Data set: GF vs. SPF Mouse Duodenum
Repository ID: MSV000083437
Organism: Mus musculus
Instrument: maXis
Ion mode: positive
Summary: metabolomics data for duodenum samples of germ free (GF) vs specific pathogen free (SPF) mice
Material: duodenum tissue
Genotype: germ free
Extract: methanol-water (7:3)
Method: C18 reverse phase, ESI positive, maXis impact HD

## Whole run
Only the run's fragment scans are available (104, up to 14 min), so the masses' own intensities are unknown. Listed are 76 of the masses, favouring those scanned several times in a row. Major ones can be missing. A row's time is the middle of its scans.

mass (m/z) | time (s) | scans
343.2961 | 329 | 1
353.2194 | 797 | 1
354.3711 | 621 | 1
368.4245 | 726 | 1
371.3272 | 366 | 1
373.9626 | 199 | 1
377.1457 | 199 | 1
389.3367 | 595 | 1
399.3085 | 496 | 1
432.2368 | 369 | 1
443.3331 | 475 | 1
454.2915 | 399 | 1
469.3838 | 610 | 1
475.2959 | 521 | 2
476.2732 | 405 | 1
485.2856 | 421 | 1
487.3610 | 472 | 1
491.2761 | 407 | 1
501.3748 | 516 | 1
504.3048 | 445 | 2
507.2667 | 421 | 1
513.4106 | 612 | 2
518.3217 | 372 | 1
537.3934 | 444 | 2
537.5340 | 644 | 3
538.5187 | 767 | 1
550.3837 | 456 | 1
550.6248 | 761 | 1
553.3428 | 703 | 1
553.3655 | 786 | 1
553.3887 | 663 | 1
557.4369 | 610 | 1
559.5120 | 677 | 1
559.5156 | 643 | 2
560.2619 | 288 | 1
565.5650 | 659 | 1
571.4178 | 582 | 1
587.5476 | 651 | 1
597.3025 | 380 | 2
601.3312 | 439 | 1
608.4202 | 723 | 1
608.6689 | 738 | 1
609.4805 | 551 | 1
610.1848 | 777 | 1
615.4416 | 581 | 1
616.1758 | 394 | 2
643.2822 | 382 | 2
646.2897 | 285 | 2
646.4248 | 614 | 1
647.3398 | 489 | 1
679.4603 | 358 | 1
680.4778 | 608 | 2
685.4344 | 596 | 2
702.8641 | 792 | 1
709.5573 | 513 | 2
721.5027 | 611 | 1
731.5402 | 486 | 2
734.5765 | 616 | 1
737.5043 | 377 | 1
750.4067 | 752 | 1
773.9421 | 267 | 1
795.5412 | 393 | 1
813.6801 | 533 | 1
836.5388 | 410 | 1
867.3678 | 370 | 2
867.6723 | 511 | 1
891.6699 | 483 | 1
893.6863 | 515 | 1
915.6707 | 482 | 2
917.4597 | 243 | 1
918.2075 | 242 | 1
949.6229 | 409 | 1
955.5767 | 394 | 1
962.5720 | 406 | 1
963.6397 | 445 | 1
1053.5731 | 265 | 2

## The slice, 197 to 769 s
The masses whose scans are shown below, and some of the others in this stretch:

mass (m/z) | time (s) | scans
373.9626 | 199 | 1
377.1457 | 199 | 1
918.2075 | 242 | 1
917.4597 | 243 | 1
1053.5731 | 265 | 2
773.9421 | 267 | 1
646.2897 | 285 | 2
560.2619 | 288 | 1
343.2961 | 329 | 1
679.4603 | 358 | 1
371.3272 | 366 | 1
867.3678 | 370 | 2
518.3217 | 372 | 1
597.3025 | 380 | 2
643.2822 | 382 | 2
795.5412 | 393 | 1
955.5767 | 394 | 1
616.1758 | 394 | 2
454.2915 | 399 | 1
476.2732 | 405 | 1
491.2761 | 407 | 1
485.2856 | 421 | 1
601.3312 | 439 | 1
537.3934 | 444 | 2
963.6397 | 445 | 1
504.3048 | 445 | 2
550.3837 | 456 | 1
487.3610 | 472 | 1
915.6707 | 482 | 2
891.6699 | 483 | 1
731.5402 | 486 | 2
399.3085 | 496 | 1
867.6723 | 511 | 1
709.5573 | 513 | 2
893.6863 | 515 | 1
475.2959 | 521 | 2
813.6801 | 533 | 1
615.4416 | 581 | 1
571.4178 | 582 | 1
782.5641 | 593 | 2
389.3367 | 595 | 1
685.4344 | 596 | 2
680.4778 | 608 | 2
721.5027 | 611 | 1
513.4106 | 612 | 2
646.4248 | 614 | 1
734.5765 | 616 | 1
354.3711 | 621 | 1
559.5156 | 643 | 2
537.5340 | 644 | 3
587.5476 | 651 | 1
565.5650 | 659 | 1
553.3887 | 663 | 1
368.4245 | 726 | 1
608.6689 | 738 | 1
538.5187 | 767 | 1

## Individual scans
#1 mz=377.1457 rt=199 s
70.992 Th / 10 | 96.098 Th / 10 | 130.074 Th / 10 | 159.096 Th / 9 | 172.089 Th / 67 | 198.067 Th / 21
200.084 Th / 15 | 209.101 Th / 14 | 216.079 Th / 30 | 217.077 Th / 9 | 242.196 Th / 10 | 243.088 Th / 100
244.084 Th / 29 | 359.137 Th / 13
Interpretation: Tentatively Riboflavin, Cc1cc2nc3c(=O)[nH]c(=O)nc-3n(CC(O)C(O)C(O)CO)c2cc1C (C17H20N4O6, [M+H]+). (p = 0.58).
Possible structures for C17H20N4O6 [M+H]+ (probability): Riboflavin, Cc1cc2nc3c(=O)[nH]c(=O)nc-3n(CC(O)C(O)C(O)CO)c2cc1C, p=0.58 | Cc1ccc2c(nc3c(=O)[nH]c(=O)nc-3n2CC(O)C(O)C(O)CO)c1C, p=0.09 | Cc1cc2nc3[nH]c(=O)n(CC(O)C(O)C(O)CO)c(=O)c3nc2cc1C, p=0.05 | none of these, p=0.28
Annotated peaks: 359.137 C17H19N4O5+ (loss of H2O) | 244.084 C13H12N2O3+• | 243.088 C12H11N4O2+ | 216.079 C13H12O3+• | 198.067 C13H10O2+• | 172.089 C12H12O+•

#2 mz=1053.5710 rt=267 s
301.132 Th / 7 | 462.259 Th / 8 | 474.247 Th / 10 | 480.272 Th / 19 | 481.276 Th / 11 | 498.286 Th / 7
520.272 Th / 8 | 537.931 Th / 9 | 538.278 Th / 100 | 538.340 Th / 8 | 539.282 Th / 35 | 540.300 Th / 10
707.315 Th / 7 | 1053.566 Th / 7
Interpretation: The ion is C52H90N2NaO14S2+. Much of the strong signal is not assigned to this ion.

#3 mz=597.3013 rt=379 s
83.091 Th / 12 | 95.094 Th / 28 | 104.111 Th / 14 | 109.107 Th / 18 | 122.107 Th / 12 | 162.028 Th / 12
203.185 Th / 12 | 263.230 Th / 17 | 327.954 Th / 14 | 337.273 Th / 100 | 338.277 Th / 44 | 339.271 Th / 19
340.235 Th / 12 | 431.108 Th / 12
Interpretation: Ion formula probably C27H50O12P+. This scan alone may not settle the call.

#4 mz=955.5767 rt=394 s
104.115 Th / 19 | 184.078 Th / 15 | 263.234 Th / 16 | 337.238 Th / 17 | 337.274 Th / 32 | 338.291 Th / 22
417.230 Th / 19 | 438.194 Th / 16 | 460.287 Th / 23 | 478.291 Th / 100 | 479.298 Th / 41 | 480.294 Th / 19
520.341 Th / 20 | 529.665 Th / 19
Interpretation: Ion formula probably C46H89N2O14P2+. This scan alone may not settle the call. (p = 0.81).
Annotated peaks: 438.194 C22H34NO4P2+ | 337.274 C21H37O3+ | 337.238 C20H33O4+

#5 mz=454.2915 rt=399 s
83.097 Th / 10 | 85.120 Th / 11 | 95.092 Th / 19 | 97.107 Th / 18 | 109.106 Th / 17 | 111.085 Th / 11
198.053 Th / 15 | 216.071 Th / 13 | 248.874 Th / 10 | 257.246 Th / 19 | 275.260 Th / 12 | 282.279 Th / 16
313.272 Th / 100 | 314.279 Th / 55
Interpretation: lysophosphatidylethanolamine; LPE 16:0; C21H44NO7P; [M+H]+. Branching and the place of the chain on the backbone are not determined.
Annotated peaks: 313.272 C19H37O3+ | 282.279 C18H36NO+ | 275.260 C19H33N+• | 198.053 C5H13NO5P+

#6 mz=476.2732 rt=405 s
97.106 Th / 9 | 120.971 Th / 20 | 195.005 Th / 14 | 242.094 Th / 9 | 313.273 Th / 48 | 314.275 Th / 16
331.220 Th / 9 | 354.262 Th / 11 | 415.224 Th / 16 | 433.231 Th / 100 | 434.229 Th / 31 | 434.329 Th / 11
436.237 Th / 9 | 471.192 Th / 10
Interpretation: Probably LPE 16:0, C21H44NO7P, as [M+Na]+. (p = 0.75).
Annotated peaks: 434.229 C18H38NNaO7P+ (loss of C3H6) | 433.231 C19H39NaO7P+ (loss of C2H5N) | 354.262 C18H37NNaO4+ | 313.273 C19H37O3+

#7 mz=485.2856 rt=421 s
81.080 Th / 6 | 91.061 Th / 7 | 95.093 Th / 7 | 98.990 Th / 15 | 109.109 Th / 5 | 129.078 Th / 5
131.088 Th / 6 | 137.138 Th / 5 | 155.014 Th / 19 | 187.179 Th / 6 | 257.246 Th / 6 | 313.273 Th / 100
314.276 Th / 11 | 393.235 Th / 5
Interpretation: A weak lead: LPG 16:0, C22H45O9P, [M+H]+. (p = 0.68).
Annotated peaks: 313.273 C19H37O3+

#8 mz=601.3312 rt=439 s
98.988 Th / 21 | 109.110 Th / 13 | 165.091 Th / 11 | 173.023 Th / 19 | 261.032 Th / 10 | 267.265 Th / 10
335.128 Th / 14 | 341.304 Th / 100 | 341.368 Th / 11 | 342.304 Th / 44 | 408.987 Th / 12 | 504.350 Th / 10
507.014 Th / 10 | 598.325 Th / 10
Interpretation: A weak lead: LPI 18:0, C27H53O12P, [M+H]+. This scan alone may not settle the call. (p = 0.65).
Annotated peaks: 341.304 C21H41O3+ | 165.091 C10H13O2+

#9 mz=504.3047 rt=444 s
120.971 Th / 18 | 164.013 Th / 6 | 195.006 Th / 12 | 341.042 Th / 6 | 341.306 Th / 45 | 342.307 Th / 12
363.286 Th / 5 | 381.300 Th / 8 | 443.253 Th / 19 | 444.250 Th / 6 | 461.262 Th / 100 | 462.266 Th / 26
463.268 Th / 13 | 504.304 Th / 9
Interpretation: Level 3: C23H48NO7P | [M+Na]+ | LPE 18:0 or isomer.
Annotated peaks: 504.304 C23H48NNaO7P+ (precursor) | 461.262 C21H43NaO7P+ (loss of C2H5N) | 443.253 C21H41NaO6P+ (loss of C2H7NO) | 363.286 C21H40NaO3+ | 341.306 C21H41O3+

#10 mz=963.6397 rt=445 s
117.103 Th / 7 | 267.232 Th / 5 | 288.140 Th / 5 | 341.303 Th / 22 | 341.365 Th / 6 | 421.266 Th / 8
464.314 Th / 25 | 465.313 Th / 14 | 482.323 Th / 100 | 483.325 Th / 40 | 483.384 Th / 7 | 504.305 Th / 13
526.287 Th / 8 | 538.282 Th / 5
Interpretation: Appears at about the same time as scan 9, and the two masses fit one molecule, C23H48NO7P, as [M+Na]+ there and [2M+H]+ here. That would make the ion C46H97N2O14P2+.
Annotated peaks: 482.323 C23H49NO7P+ | 288.140 C20H18NO+ | 267.232 C17H31O2+ | 117.103 C5H13N2O+

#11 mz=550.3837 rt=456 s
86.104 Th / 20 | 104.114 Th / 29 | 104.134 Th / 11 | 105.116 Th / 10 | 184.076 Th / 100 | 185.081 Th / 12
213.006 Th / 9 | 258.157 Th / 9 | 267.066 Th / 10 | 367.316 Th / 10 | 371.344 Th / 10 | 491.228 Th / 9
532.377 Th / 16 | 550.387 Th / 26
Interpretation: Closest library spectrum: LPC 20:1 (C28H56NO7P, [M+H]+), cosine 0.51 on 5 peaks; too weak to name it. Tentative formulas, best first: C28H57NO7P+, score 0.48; C30H52N3O6+, score 0.37.

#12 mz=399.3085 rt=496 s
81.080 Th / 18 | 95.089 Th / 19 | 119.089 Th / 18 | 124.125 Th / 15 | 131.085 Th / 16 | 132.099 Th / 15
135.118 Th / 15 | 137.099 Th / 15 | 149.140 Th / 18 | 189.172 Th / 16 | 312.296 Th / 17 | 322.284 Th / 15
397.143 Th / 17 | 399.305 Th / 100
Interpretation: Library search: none. No formula scored well. By mass alone: 149.140 C5H17N4O+, 131.085 C10H11+.

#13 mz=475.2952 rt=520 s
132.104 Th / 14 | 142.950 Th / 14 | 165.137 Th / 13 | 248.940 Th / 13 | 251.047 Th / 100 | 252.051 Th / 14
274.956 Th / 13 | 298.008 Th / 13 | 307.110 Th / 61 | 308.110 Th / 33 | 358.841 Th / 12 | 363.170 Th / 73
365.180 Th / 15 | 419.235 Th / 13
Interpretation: The ion is C28H44O4P+. This scan alone may not settle the call. Much of the strong signal is not assigned to this ion.

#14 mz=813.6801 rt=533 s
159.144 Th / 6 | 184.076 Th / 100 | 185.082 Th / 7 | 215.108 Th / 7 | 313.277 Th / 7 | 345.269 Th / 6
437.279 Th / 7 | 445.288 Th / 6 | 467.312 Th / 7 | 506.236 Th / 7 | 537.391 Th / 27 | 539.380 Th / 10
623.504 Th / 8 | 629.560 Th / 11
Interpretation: Ion formula probably C47H94N2O6P+. This scan alone may not settle the call. (p = 0.71).
Annotated peaks: 184.076 C12H10NO+

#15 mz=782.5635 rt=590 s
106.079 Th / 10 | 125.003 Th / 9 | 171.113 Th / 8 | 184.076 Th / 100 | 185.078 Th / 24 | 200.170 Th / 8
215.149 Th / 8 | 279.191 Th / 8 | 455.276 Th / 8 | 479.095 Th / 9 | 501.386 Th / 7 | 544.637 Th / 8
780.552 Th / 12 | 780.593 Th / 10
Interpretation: Ion formula probably C42H82NNaO8P+. Another ion of the same compound would help confirm this. (p = 0.83).
Annotated peaks: 455.276 C21H44O8P+ | 184.076 C12H10NO+

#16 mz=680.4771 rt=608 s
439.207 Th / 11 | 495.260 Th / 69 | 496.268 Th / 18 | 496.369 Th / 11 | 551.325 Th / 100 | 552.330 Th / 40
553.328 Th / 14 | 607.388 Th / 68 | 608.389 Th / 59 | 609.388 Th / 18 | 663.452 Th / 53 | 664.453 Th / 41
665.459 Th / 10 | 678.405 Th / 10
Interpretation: Ion formula probably C42H67NO4P+. This scan alone may not settle the call.

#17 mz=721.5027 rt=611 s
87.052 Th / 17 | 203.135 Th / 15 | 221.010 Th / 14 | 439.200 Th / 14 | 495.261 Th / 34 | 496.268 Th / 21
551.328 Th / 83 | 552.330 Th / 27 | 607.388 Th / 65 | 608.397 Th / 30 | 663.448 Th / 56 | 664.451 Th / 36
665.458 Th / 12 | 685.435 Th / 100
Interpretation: Ion formula probably C44H70N2O4P+. Another ion of the same compound would help confirm this.

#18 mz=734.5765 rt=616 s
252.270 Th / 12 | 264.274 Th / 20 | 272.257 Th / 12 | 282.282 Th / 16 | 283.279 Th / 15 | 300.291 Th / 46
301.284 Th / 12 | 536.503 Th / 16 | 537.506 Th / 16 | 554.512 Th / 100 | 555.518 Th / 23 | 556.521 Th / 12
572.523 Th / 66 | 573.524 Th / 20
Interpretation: Ion C40H80NO10+, likely [M+H]+ of C40H79NO10; structure open. (p = 0.98). Class: Sphingolipids.
Annotated peaks: 572.523 C34H70NO5+ | 556.521 C38H68O2+• | 554.512 C34H68NO4+ | 536.503 C34H66NO3+ | 300.291 C18H38NO2+ | 272.257 C16H34NO2+ | 252.270 C17H34N+

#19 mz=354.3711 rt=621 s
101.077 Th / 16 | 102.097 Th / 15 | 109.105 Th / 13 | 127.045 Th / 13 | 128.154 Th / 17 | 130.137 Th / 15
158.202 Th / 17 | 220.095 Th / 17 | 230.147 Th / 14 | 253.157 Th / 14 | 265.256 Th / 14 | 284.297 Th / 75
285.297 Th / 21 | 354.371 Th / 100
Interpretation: Ion formula probably C23H48NO+. This scan alone may not settle the call. Much of the strong signal is not assigned to this ion.

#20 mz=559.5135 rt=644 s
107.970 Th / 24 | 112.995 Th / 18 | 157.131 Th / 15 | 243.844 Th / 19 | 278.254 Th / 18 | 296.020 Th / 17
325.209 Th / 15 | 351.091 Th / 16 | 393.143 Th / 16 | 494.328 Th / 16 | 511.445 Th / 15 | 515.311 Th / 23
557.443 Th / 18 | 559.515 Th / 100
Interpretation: Ion formula probably C34H68N2NaO2+. Another ion of the same compound would help confirm this. Much of the strong signal is not assigned to this ion.

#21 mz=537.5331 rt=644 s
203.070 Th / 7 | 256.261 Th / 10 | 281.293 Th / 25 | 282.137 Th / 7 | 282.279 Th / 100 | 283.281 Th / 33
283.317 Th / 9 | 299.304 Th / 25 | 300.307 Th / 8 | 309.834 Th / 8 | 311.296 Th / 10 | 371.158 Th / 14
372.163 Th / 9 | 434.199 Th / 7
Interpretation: Ion formula probably C34H69N2O2+. This scan alone may not settle the call.

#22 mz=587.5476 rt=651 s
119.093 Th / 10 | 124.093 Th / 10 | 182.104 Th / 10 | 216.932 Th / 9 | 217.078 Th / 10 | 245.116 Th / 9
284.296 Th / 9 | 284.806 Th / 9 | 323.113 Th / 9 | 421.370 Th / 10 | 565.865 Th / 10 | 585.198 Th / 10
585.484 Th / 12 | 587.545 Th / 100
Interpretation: Ion formula probably C36H72N2NaO2+. Another ion of the same compound would help confirm this.

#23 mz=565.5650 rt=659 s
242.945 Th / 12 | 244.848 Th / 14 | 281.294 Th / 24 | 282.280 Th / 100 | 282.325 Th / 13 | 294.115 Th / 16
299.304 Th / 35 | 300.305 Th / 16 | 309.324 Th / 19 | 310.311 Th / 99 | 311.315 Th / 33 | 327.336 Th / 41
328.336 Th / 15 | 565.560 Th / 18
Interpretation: Ion formula probably C36H73N2O2+.

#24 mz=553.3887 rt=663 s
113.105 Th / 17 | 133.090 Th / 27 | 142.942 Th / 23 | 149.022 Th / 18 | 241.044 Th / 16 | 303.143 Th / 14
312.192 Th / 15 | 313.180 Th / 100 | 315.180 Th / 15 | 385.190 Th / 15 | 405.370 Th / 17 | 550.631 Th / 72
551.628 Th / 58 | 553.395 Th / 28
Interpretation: Ion formula probably C33H54NaO5+. This scan alone may not settle the call. Much of the strong signal is not assigned to this ion.

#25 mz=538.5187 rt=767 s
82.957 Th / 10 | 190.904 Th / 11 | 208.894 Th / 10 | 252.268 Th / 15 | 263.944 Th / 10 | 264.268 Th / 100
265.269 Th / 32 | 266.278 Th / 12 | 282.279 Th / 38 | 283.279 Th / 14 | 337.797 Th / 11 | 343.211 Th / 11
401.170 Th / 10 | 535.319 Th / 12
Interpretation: [M+H]+ of Cer 18:1;O2/16:0, C34H67NO3 (rule-based lipid annotation). Double-bond positions are not determined.
Annotated peaks: 282.279 C18H36NO+ | 264.268 C18H34N+ | 252.268 C17H34N+

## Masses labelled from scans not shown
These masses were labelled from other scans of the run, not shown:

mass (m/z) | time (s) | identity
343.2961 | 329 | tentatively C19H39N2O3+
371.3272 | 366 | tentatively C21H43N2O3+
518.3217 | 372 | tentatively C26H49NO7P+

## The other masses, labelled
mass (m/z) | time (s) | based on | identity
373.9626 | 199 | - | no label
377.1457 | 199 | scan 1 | tentatively Riboflavin, C17H20N4O6 [M+H]+
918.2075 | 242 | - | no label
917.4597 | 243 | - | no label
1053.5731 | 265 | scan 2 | probably C52H90N2NaO14S2+ (the spectrum may be mixed)
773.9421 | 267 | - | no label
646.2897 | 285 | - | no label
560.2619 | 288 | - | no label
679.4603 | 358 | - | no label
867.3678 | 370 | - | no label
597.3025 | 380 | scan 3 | tentatively C27H50O12P+
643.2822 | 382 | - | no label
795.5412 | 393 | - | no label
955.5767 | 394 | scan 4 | tentatively C46H89N2O14P2+
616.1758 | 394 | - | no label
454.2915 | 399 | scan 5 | LPE 16:0, C21H44NO7P [M+H]+
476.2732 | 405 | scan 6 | likely LPE 16:0, C21H44NO7P [M+Na]+
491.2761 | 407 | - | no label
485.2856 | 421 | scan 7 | tentatively LPG 16:0, C22H45O9P [M+H]+
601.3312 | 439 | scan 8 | tentatively LPI 18:0, C27H53O12P [M+H]+
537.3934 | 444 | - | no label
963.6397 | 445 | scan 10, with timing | probably [2M+H]+ of the molecule that gives 504.3048 (tentatively LPE 18:0 or an isomer)
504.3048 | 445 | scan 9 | tentatively LPE 18:0 or an isomer, C23H48NO7P [M+Na]+
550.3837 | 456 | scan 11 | no label
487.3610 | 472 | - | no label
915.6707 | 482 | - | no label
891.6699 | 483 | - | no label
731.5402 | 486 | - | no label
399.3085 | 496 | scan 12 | no label
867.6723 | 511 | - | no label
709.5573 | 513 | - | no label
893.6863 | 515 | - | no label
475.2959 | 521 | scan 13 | probably C28H44O4P+ (the spectrum may be mixed)
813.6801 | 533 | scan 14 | tentatively C47H94N2O6P+
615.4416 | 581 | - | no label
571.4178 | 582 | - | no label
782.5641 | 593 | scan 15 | tentatively C42H82NNaO8P+
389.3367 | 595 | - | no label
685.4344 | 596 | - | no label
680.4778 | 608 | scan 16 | tentatively C42H67NO4P+
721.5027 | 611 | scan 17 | tentatively C44H70N2O4P+
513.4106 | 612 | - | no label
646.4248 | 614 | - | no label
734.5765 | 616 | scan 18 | probably C40H79NO10 [M+H]+
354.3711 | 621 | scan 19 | tentatively C23H48NO+ (the spectrum may be mixed)
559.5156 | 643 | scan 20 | tentatively C34H68N2NaO2+ (the spectrum may be mixed)
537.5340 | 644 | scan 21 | tentatively C34H69N2O2+
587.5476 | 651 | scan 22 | tentatively C36H72N2NaO2+
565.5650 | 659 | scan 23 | tentatively C36H73N2O2+
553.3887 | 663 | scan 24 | tentatively C33H54NaO5+ (the spectrum may be mixed)
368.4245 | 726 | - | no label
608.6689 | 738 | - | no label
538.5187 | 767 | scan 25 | Cer 18:1;O2/16:0, C34H67NO3 [M+H]+

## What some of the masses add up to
- At 445 s, 2 masses probably come from one molecule, tentatively LPE 18:0 or an isomer (C23H48NO7P): 504.3048 [M+Na]+ and 963.6397 [2M+H]+.